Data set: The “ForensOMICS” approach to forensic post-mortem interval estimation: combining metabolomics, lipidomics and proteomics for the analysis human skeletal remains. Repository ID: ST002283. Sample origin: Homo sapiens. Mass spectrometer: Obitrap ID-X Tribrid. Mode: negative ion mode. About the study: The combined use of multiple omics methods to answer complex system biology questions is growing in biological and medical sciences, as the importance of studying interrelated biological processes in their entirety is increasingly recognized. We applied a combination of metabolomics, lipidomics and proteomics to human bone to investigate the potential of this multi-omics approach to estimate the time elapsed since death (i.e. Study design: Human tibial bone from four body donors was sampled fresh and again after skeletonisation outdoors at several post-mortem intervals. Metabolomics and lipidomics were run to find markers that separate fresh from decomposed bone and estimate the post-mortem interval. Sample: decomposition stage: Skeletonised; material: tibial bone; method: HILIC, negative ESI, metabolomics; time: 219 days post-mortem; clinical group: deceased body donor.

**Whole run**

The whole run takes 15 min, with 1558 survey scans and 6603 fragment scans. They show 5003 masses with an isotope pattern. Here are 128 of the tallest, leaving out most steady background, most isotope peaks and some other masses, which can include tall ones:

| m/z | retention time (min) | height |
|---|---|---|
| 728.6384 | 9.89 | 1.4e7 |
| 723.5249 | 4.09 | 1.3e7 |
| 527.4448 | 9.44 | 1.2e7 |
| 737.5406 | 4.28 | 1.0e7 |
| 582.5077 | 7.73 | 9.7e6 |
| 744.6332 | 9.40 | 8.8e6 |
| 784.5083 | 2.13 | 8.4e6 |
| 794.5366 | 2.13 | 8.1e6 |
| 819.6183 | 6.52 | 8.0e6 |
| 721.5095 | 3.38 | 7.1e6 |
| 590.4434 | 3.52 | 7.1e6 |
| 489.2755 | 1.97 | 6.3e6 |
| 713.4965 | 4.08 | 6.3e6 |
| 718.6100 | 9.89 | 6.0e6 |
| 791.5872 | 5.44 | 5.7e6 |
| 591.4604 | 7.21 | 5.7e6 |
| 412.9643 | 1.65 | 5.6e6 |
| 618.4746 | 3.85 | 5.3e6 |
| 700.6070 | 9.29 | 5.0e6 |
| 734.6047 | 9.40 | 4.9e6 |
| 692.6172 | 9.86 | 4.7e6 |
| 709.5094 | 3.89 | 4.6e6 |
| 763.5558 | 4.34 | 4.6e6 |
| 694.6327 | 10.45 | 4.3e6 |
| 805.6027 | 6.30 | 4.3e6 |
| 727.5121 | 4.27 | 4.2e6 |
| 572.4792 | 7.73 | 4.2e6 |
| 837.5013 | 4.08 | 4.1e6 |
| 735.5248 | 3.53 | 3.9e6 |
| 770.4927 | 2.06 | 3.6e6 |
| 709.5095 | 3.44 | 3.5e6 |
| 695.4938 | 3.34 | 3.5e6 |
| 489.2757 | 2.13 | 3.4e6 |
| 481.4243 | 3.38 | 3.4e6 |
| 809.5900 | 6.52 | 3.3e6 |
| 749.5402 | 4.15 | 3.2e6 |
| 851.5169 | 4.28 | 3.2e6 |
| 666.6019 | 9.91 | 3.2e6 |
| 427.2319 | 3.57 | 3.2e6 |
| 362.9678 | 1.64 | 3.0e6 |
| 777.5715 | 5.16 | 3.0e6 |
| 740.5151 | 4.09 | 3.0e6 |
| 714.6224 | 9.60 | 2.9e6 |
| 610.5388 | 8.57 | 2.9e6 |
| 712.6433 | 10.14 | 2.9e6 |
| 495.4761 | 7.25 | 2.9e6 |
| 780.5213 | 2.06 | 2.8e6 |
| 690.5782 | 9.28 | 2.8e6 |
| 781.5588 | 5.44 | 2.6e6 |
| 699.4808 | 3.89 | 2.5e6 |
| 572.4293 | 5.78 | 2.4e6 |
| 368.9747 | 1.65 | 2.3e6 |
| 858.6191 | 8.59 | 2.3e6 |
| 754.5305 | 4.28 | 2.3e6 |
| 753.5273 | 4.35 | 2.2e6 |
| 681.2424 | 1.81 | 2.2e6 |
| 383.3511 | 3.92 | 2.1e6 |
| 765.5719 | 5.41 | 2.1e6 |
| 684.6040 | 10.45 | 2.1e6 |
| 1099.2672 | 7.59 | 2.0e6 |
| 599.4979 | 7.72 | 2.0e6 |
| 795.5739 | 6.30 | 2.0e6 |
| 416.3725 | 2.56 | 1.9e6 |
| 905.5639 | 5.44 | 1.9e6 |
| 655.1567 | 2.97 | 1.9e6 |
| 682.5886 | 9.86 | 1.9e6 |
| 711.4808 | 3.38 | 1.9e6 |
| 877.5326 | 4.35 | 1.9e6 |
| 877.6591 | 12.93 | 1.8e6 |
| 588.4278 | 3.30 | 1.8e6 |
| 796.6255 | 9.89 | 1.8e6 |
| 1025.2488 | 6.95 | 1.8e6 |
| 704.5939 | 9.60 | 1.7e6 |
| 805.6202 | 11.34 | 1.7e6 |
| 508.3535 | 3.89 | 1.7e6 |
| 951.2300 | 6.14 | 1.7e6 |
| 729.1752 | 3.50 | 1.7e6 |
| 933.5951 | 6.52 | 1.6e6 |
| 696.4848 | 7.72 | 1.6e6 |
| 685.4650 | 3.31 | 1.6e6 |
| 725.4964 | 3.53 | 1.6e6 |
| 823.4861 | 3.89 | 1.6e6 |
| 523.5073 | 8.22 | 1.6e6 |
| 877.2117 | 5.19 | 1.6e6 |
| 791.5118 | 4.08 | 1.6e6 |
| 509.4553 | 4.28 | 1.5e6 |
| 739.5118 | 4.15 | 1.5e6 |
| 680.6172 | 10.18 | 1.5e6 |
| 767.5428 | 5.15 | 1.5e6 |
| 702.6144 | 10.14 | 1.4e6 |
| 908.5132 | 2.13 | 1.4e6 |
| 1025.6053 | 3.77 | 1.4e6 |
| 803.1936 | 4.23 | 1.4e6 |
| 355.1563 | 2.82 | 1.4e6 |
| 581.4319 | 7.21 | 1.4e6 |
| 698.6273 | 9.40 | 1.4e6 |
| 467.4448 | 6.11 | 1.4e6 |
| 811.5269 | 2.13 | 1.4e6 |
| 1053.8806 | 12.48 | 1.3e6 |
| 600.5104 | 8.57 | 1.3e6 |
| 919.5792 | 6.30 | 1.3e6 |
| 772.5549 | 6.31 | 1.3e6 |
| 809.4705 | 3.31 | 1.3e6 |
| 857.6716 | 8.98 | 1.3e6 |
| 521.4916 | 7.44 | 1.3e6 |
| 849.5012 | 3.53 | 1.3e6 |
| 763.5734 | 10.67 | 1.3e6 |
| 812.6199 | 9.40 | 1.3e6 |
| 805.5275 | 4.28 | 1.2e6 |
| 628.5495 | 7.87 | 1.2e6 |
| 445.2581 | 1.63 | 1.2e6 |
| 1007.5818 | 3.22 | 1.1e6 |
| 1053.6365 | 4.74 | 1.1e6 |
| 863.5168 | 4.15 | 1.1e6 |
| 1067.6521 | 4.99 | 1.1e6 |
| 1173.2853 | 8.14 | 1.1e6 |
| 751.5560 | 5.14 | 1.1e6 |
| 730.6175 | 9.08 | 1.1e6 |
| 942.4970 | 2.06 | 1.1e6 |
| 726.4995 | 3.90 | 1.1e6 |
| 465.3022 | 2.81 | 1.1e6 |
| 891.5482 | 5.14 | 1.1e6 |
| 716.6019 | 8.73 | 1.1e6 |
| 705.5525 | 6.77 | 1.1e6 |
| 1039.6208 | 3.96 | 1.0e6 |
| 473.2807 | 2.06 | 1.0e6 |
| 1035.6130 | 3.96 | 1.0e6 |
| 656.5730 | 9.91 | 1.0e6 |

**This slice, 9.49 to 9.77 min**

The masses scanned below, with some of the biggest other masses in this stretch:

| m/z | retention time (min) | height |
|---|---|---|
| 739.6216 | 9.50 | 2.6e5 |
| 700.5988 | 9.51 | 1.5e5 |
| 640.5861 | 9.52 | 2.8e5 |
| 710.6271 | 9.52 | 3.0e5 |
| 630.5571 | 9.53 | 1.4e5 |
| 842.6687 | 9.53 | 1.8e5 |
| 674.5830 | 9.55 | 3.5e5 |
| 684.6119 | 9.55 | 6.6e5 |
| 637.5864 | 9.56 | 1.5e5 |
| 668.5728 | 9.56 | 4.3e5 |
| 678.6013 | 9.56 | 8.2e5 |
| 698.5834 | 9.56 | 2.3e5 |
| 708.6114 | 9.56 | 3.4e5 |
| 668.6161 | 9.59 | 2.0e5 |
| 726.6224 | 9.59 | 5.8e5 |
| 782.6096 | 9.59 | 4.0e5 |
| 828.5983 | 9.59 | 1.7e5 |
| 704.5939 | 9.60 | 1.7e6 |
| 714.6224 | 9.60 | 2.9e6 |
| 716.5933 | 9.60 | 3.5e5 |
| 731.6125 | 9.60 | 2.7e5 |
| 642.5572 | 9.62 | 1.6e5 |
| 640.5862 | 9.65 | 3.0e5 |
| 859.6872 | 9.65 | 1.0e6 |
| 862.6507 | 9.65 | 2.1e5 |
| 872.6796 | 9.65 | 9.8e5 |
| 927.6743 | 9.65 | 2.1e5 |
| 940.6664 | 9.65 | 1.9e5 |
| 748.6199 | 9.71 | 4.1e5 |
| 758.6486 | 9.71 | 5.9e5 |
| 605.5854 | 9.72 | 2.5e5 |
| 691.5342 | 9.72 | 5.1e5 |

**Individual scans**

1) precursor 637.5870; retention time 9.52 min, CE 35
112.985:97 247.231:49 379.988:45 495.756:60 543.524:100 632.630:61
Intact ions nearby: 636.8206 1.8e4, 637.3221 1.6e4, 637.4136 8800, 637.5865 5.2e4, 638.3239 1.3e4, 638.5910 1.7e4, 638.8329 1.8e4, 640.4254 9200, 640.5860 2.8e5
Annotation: Reads as inorganic or metal-containing ion. (p = 0.65)

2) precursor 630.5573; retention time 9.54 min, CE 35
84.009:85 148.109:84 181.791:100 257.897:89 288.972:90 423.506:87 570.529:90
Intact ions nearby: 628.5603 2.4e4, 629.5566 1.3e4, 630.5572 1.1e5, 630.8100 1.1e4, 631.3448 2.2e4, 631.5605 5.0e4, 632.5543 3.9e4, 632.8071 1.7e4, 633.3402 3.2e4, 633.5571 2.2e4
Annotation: Reads as inorganic or metal-containing ion. (p = 0.65)

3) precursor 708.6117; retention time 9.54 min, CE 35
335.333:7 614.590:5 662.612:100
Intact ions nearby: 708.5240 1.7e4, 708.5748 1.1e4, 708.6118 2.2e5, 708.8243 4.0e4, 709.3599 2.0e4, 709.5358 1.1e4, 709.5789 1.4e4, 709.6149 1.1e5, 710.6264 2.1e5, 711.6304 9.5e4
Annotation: Likely formula C42H81NO4 ([M+HCOO]-, ion C43H82NO6-). (p = 0.97). Likely class: Sphingolipids.
Peak formulas, by exact mass:
662.612 = C42H80NO4-
614.590 = C41H76NO2-
335.333 = C23H43O-

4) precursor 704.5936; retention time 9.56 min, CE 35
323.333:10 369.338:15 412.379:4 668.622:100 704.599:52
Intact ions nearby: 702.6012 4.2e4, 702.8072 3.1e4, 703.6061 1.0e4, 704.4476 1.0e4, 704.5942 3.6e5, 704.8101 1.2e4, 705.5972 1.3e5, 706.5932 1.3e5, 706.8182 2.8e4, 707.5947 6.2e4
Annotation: Probably Cer 41:0;O4, C41H83NO5, as [M+Cl]-. (p = 0.72).
Peak formulas, by exact mass:
704.599 = C41H83ClNO5- (precursor)
668.622 = C41H82NO5-
412.379 = C25H50NO3-
323.333 = C22H43O-

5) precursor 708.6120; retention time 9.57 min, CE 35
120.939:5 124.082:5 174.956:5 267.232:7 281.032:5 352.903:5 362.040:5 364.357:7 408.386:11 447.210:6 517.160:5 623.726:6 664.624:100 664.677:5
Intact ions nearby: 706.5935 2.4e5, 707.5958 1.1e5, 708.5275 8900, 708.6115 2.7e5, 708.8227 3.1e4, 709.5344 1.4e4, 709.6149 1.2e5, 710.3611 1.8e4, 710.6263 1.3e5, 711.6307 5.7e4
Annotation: Probably Cer 42:2;O3, C42H81NO4, as [M+HCOO]-. (p = 0.74).
Peak formulas, by exact mass:
664.624 = C42H82NO4-
408.386 = C26H50NO2-
364.357 = C24H46NO-
267.232 = C17H31O2-

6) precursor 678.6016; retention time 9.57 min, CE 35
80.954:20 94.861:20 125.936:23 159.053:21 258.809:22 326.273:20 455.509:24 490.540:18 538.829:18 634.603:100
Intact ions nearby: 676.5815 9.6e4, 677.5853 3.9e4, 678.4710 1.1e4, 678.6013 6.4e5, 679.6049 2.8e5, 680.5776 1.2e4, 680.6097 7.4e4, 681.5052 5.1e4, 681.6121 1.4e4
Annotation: Reads as inorganic or metal-containing ion. (p = 0.65)

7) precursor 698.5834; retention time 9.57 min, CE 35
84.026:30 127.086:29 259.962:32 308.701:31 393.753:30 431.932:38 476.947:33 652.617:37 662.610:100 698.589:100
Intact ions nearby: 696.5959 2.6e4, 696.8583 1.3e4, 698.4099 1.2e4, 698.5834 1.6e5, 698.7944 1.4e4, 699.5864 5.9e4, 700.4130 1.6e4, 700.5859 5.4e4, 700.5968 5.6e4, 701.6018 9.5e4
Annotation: Appears at about the same time as scan 5, and the two masses fit one molecule, C42H81NO4, as [M+HCOO]- there and [M+Cl]- here. From this scan alone: Reads as inorganic or metal-containing ion. (p = 0.65)

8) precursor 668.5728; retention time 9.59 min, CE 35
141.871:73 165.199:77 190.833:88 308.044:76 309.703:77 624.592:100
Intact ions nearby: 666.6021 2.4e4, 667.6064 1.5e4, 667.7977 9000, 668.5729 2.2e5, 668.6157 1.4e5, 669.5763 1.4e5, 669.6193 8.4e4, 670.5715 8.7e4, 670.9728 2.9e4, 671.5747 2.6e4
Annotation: Reads as inorganic or metal-containing ion. (p = 0.65)

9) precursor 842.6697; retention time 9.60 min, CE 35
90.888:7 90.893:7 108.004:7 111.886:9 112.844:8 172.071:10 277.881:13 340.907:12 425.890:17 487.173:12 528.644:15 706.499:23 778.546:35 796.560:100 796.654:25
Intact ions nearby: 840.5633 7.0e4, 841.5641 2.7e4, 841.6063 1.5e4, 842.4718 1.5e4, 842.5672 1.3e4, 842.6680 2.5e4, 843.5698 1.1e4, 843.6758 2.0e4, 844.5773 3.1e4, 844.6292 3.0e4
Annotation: The ion is C48H92NO10-. A better scan would help confirm this. Some main peaks are unassigned, so the spectrum may be mixed. The spectrum may be mixed.

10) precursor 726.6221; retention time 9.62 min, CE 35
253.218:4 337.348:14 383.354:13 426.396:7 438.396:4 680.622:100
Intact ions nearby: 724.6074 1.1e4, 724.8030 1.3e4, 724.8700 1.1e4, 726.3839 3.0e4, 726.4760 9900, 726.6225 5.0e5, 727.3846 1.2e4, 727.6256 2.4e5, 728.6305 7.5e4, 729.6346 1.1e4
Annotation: Likely formula C42H83NO5 ([M+HCOO]-, ion C43H84NO7-). (p = 0.98). Likely class: Sphingolipids.
Peak formulas, by exact mass:
680.622 = C42H82NO5-
438.396 = C27H52NO3-
426.396 = C26H52NO3-
337.348 = C23H45O-
253.218 = C16H29O2-

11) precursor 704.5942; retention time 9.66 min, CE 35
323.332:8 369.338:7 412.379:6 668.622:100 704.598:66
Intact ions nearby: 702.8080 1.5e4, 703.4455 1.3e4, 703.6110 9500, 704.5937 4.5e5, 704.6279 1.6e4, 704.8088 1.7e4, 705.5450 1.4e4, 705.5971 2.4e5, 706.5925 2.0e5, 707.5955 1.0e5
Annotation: Probably Cer 41:0;O4, C41H83NO5, as [M+Cl]-. (p = 0.72).
Peak formulas, by exact mass:
704.598 = C41H83ClNO5- (precursor)
668.622 = C41H82NO5-
412.379 = C25H50NO3-
369.338 = C23H45O3-
323.332 = C22H43O-

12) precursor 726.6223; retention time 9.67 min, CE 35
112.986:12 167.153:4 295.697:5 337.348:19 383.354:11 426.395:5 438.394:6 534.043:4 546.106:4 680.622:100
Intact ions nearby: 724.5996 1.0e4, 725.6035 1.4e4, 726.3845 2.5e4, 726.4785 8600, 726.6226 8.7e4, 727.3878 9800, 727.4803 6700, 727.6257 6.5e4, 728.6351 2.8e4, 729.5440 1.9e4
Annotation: The ion is C43H84NO7-. (p = 0.99). Likely class: Sphingolipids.
Peak formulas, by exact mass:
680.622 = C42H82NO5-
438.394 = C27H52NO3-
426.395 = C26H52NO3-
383.354 = C24H47O3-
337.348 = C23H45O-

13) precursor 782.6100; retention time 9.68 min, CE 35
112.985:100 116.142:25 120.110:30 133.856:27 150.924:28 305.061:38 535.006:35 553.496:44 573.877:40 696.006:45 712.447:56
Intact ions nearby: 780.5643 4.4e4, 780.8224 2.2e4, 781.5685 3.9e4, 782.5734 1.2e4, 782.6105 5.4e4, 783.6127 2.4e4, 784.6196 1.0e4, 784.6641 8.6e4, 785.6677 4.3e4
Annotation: Appears at about the same time as scan 4, and together they fit one molecule, C41H83NO5, as [M+Cl]- there and [M+CF3COO]- here. From this scan alone: The ion is C43H85NNaO9-. Another ion of the same compound would help confirm this. Some main peaks are unassigned, so the spectrum may be mixed.

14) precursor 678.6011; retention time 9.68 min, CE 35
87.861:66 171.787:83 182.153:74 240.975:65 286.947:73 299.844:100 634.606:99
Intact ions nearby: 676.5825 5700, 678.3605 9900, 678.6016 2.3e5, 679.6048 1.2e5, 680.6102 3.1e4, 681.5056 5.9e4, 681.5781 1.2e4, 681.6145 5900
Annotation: Reads as inorganic or metal-containing ion. (p = 0.65)

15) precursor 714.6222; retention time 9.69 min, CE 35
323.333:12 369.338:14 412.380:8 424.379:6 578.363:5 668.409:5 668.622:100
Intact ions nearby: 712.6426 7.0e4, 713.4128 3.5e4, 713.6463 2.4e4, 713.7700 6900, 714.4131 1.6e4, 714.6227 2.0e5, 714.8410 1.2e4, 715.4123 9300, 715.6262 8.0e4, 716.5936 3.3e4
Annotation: Elutes with scan 4, and the two masses fit one molecule, C41H83NO5, as [M+Cl]- there and [M+HCOO]- here. So this ion is probably C42H84NO7-.
Peak formulas, by exact mass:
668.622 = C41H82NO5-
424.379 = C26H50NO3-
412.380 = C25H50NO3-
369.338 = C23H45O3-
323.333 = C22H43O-

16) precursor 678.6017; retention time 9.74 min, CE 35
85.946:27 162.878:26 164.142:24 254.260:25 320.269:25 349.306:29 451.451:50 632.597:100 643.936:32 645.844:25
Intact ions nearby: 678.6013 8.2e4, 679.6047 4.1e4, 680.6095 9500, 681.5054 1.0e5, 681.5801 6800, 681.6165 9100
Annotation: Best ion formula, uncertain: C42H80NO5-. (p = 0.70).
Peak formulas, by exact mass:
632.597 = C41H78NO3-
451.451 = C30H59O2-

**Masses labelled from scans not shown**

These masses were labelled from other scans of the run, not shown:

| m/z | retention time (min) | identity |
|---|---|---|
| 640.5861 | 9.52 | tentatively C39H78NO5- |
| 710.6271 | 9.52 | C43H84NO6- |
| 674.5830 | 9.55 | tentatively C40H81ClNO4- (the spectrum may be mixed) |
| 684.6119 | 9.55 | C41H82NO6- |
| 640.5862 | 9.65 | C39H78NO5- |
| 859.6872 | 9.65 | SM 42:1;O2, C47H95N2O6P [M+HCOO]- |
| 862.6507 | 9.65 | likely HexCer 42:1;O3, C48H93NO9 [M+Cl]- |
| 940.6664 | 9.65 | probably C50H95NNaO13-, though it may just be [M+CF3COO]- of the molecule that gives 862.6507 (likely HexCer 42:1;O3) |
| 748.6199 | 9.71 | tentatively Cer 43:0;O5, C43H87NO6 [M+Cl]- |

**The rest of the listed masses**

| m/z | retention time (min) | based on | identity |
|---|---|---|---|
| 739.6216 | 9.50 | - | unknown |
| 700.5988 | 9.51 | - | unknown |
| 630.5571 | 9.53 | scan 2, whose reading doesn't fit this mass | unknown |
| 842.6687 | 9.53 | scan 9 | probably C48H92NO10- (the spectrum may be mixed) |
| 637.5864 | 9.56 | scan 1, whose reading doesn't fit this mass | unknown |
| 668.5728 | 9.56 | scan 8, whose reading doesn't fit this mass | unknown |
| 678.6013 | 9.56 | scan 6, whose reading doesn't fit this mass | unknown |
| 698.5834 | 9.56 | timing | probably [M+Cl]- of the molecule that gives 708.6114 (likely Cer 42:2;O3) |
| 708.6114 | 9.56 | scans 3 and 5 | likely Cer 42:2;O3, C42H81NO4 [M+HCOO]- |
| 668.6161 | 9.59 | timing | probably [M-H]- of the molecule that gives 704.5939 (likely Cer 41:0;O4) |
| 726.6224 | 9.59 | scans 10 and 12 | probably C42H83NO5 [M+HCOO]- |
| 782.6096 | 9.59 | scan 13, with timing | probably C43H85NNaO9- (the spectrum may be mixed), though it may just be [M+CF3COO]- of the molecule that gives 704.5939 (likely Cer 41:0;O4) |
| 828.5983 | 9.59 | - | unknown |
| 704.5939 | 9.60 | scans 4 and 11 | likely Cer 41:0;O4, C41H83NO5 [M+Cl]- |
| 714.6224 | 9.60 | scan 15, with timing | probably [M+HCOO]- of the molecule that gives 704.5939 (likely Cer 41:0;O4) |
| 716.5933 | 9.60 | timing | probably [M+Cl]- of the molecule that gives 726.6224 (C42H83NO5) |
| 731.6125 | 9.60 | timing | probably [M+NO3]- of the molecule that gives 704.5939 (likely Cer 41:0;O4) |
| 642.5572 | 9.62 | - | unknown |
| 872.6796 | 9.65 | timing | probably [M+HCOO]- of the molecule that gives 862.6507 (likely HexCer 42:1;O3) |
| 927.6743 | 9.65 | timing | probably [M+HCOO+HCOONa]- of the molecule that gives 859.6872 (SM 42:1;O2) |
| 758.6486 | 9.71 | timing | probably [M+HCOO]- of the molecule that gives 748.6199 (tentatively Cer 43:0;O5) |
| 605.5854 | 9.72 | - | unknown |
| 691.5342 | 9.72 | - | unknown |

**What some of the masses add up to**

- At 9.56 min, 2 masses probably come from one molecule, likely Cer 42:2;O3 (C42H81NO4): 708.6114 [M+HCOO]- and 698.5834 [M+Cl]-.
- At 9.59 min, 2 masses probably come from one molecule, C42H83NO5: 726.6224 [M+HCOO]- and 716.5933 [M+Cl]-.
- At 9.60 min, 4 masses probably come from one molecule, likely Cer 41:0;O4 (C41H83NO5): 704.5939 [M+Cl]-, 668.6161 [M-H]-, 714.6224 [M+HCOO]- and 731.6125 [M+NO3]-.
- At 9.65 min, 2 masses probably come from one molecule, SM 42:1;O2 (C47H95N2O6P): 859.6872 [M+HCOO]- and 927.6743 [M+HCOO+HCOONa]-.
- At 9.65 min, 2 masses probably come from one molecule, likely HexCer 42:1;O3 (C48H93NO9): 862.6507 [M+Cl]- and 872.6796 [M+HCOO]-.
- At 9.71 min, 2 masses probably come from one molecule, tentatively Cer 43:0;O5 (C43H87NO6): 748.6199 [M+Cl]- and 758.6486 [M+HCOO]-.